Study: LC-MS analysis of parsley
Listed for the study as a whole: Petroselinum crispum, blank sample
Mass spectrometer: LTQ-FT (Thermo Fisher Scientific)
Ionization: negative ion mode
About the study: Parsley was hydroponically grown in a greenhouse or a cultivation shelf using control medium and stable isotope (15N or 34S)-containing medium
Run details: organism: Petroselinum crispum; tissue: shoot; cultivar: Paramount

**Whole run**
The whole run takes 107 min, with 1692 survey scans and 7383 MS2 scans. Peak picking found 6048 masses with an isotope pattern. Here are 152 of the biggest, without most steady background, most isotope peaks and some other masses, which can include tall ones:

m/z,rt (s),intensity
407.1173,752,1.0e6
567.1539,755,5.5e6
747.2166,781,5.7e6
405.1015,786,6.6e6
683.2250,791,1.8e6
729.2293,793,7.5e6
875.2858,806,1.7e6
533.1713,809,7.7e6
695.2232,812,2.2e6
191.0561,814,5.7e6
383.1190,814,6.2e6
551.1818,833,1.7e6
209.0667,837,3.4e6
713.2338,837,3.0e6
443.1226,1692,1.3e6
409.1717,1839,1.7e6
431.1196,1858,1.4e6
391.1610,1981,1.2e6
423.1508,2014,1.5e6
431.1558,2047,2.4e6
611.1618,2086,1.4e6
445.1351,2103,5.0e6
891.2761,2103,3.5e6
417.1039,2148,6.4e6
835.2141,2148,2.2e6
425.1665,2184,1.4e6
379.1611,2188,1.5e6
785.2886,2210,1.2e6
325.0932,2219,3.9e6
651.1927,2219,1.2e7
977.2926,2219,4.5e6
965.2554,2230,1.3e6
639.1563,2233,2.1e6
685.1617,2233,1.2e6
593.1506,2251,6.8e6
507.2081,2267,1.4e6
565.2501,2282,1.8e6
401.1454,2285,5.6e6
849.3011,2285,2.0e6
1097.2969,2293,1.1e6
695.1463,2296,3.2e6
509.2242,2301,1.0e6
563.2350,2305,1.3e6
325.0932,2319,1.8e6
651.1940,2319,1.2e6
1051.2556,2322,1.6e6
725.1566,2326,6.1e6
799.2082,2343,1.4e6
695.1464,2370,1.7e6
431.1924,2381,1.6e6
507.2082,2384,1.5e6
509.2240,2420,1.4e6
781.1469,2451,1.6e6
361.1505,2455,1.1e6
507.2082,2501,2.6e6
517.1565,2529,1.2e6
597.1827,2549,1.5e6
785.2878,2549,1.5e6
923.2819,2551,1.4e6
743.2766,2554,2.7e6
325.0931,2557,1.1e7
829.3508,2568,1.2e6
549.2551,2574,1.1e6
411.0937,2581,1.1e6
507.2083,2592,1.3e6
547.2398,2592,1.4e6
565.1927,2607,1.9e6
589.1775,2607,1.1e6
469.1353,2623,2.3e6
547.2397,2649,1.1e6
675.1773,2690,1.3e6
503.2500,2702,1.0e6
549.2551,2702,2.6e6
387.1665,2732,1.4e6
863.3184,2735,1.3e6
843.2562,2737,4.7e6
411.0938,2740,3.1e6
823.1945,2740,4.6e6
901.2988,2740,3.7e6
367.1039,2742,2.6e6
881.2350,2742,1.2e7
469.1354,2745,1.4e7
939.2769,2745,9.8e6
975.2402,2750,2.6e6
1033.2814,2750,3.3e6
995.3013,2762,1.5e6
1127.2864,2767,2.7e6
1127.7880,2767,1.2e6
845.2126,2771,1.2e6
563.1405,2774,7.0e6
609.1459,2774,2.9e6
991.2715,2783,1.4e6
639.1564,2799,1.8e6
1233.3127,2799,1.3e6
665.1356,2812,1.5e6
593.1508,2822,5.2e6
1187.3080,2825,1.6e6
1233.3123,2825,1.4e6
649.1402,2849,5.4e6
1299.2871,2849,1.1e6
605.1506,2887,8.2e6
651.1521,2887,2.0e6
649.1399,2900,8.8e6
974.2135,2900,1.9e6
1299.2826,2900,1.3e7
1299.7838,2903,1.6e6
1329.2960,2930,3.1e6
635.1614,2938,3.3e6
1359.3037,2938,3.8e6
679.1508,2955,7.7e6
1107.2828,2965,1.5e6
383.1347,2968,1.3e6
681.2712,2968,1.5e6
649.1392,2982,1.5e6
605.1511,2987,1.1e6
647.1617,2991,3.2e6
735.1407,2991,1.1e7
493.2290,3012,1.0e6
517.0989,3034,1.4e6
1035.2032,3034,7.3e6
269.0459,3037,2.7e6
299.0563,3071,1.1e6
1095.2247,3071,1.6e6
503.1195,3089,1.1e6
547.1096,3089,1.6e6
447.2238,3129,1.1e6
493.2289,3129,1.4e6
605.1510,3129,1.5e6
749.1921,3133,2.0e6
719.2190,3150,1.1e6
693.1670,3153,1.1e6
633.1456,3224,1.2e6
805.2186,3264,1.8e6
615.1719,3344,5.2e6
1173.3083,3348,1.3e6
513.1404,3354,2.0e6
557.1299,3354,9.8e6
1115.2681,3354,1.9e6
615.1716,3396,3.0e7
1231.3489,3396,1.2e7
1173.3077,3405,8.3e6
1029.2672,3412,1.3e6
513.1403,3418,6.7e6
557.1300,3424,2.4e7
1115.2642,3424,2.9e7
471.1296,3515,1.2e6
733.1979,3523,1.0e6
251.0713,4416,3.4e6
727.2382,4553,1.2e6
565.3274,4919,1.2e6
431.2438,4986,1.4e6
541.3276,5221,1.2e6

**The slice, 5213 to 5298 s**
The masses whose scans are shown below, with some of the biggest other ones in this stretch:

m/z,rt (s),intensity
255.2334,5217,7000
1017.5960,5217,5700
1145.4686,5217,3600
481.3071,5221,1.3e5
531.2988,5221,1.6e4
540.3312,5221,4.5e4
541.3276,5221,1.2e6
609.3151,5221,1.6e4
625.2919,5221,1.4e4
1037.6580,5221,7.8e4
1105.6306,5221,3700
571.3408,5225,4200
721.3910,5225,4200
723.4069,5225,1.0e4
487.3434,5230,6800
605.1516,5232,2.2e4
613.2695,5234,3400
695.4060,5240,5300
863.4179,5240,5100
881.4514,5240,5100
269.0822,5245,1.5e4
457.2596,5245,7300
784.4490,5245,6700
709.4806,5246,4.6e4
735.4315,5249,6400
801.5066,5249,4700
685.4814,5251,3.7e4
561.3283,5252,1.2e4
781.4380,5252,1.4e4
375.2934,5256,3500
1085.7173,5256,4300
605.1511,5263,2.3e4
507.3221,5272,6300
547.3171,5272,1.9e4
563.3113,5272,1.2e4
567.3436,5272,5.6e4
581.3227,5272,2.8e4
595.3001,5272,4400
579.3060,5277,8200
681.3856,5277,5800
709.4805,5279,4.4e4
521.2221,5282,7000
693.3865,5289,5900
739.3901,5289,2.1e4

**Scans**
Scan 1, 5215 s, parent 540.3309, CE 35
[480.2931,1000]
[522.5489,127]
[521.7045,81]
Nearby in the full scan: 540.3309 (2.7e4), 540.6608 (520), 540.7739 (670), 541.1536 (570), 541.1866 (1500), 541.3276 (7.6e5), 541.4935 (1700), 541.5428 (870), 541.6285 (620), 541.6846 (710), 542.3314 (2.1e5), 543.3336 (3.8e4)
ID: Tentative composition C25H51NO9P-. A better scan would help confirm this. Much of the strong signal is not assigned to this ion.

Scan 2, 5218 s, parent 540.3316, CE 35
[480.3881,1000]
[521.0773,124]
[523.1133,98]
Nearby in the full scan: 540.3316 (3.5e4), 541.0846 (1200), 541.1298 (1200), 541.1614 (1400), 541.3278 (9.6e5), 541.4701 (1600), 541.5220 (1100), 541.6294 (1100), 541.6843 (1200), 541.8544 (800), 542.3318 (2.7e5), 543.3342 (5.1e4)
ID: Tentative composition C25H51NO9P-. A better scan would help confirm this. Much of the strong signal is not assigned to this ion.

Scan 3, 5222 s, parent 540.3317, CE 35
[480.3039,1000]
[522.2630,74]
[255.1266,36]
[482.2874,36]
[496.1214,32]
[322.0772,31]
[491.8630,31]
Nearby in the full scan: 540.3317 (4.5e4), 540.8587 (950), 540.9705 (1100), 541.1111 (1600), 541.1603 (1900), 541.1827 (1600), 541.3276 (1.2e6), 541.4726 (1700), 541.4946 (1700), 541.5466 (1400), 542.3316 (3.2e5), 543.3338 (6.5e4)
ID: Tentative composition C25H51NO9P-. A better scan would help confirm this. Much of the strong signal is not assigned to this ion.

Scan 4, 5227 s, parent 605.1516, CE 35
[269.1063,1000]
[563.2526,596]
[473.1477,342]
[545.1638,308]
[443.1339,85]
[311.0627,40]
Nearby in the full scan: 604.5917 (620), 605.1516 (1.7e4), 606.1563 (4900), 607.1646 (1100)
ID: Tentative composition C28H29O15-. A better scan would help confirm this. Much of the strong signal is not assigned to this ion.

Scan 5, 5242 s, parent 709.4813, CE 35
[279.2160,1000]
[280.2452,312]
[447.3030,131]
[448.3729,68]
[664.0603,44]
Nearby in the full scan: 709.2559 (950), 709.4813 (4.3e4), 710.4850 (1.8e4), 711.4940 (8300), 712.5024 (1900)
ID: Tentative composition C40H70O8P-. A better scan would help confirm this.

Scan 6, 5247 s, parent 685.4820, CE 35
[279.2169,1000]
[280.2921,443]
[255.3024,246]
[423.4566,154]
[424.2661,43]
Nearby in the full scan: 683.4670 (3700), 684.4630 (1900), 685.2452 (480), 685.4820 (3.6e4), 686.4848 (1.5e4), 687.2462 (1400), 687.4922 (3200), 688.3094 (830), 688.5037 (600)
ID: C38H70O8P-; most likely C38H71O8P as [M-H]-. No structure assigned. Estimated probability 0.93. Class: Glycerophospholipids. A better scan would help confirm this.
Assigned peaks:
423.4566 C29H59O-
279.2169 C14H31O5-

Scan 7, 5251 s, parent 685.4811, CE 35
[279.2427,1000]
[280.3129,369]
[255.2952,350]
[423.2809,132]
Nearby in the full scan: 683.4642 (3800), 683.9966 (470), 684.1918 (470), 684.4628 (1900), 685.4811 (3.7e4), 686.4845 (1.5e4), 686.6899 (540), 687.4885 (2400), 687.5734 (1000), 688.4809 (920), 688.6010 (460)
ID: Ion formula C38H70O8P-; adduct and structure open. A better scan would help confirm this. Much of the strong signal is not assigned to this ion.

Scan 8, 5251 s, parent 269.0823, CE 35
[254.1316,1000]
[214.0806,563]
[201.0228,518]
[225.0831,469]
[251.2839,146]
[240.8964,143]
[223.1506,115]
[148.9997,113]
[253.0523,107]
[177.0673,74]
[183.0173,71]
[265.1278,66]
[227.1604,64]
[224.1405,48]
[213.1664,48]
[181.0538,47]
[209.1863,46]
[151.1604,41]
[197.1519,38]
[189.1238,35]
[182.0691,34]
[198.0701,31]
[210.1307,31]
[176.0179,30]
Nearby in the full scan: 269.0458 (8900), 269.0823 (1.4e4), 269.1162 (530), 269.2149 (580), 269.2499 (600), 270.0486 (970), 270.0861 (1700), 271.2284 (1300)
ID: Tentative composition C16H13O4-. A better scan would help confirm this. Much of the strong signal is not assigned to this ion.

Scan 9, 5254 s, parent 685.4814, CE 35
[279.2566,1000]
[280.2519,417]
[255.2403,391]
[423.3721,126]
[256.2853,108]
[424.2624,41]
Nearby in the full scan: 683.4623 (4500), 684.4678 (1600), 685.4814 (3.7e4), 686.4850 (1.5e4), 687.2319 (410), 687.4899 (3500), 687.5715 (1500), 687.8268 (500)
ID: Tentative composition C38H70O8P-. A better scan would help confirm this. Much of the strong signal is not assigned to this ion.

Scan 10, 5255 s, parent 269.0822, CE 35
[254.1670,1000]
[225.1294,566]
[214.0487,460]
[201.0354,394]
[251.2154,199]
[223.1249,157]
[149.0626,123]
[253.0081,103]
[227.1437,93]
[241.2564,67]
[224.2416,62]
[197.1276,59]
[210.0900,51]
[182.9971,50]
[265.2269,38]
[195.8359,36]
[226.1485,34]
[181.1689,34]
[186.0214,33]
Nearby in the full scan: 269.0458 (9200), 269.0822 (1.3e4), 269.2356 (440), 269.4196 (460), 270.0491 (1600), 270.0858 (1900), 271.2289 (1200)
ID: Tentative composition C16H13O4-. A better scan would help confirm this. Much of the strong signal is not assigned to this ion.

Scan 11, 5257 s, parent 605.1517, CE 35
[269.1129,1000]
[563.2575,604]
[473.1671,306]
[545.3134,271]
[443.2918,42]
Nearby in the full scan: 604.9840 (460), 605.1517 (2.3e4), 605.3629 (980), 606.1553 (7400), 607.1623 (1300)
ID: Ion formula C28H29O15-; adduct and structure open. A better scan would help confirm this. Much of the strong signal is not assigned to this ion.

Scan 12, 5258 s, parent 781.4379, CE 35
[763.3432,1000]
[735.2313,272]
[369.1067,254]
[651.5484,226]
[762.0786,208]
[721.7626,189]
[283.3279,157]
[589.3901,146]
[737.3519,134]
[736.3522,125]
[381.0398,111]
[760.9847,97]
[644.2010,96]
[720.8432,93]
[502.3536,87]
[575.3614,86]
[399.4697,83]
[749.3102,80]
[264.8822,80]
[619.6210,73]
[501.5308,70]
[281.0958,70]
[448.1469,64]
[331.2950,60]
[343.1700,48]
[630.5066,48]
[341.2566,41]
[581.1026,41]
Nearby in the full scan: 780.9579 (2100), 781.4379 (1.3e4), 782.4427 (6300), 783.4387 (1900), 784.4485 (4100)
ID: Tentative composition C41H65O14-. Much of the strong signal is not assigned to this ion.

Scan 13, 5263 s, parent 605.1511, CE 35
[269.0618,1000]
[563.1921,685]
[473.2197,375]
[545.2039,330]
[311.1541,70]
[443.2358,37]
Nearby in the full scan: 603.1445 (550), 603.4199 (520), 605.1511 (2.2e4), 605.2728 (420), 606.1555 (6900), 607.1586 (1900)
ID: Ion formula C28H29O15-; adduct and structure open. A better scan would help confirm this. Much of the strong signal is not assigned to this ion.

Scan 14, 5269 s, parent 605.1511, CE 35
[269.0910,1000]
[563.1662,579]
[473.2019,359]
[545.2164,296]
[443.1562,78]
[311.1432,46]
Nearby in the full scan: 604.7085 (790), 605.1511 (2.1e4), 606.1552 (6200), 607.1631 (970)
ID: Ion formula C28H29O15-; adduct and structure open. A better scan would help confirm this. Much of the strong signal is not assigned to this ion.

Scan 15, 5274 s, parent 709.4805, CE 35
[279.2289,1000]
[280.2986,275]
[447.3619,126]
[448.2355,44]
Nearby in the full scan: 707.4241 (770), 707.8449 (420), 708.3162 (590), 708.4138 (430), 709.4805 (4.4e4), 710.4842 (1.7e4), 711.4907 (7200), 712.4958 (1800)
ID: Tentative composition C40H70O8P-. A better scan would help confirm this. Much of the strong signal is not assigned to this ion.

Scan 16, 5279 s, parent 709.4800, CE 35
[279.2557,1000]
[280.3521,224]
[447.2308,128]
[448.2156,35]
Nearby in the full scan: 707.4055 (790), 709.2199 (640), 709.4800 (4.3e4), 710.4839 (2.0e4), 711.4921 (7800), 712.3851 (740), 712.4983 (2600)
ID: Tentative composition C40H70O8P-. A better scan would help confirm this. Much of the strong signal is not assigned to this ion.

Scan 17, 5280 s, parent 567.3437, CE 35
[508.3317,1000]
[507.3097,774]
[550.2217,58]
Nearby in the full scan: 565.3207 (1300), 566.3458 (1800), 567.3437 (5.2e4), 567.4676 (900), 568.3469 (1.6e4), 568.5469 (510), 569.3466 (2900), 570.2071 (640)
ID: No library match. Candidate ion formulas, none certain: C33H47N2O6- 0.65. Top candidate: [M-H]- of C33H48N2O6.

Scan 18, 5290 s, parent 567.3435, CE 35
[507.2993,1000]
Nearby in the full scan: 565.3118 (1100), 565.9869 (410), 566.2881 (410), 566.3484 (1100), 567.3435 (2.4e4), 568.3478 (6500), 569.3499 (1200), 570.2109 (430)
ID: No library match. Candidate ion formulas, none certain: C33H47N2O6- 0.48.

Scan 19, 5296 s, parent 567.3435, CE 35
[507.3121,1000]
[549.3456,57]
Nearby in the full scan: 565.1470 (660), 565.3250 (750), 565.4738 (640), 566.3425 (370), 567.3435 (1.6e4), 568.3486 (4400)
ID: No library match. Candidate ion formulas, none certain: C33H47N2O6- 0.35.

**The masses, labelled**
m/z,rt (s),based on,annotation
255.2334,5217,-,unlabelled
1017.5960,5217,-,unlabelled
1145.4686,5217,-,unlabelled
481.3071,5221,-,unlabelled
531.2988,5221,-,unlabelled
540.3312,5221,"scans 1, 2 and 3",tentatively C25H51NO9P- (the spectrum may be mixed)
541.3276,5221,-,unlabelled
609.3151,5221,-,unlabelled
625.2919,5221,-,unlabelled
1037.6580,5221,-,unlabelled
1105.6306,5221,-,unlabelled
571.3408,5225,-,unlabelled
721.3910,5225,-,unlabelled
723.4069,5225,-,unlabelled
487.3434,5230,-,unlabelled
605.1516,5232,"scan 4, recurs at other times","tentatively C28H29O15- (the spectrum may be mixed) (perhaps background, or a peak's tail)"
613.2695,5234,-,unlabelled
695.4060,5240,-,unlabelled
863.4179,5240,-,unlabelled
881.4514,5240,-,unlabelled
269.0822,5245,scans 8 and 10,tentatively C16H13O4- (the spectrum may be mixed)
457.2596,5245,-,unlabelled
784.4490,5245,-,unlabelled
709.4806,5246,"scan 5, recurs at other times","tentatively C40H70O8P- (perhaps background, or a peak's tail)"
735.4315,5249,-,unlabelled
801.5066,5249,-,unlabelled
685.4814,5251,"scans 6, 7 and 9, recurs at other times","probably C38H71O8P [M-H]- (perhaps background, or a peak's tail)"
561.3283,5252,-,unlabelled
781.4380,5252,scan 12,tentatively C41H65O14- (the spectrum may be mixed)
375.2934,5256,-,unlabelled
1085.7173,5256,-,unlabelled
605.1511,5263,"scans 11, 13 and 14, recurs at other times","probably C28H29O15- (the spectrum may be mixed) (perhaps background, or a peak's tail)"
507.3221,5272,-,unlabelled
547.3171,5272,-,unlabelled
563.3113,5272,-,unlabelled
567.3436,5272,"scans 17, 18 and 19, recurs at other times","unlabelled (perhaps background, or a peak's tail)"
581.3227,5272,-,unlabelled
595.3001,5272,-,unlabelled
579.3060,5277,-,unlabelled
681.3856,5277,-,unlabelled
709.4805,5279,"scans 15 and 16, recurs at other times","tentatively C40H70O8P- (the spectrum may be mixed) (perhaps background, or a peak's tail)"
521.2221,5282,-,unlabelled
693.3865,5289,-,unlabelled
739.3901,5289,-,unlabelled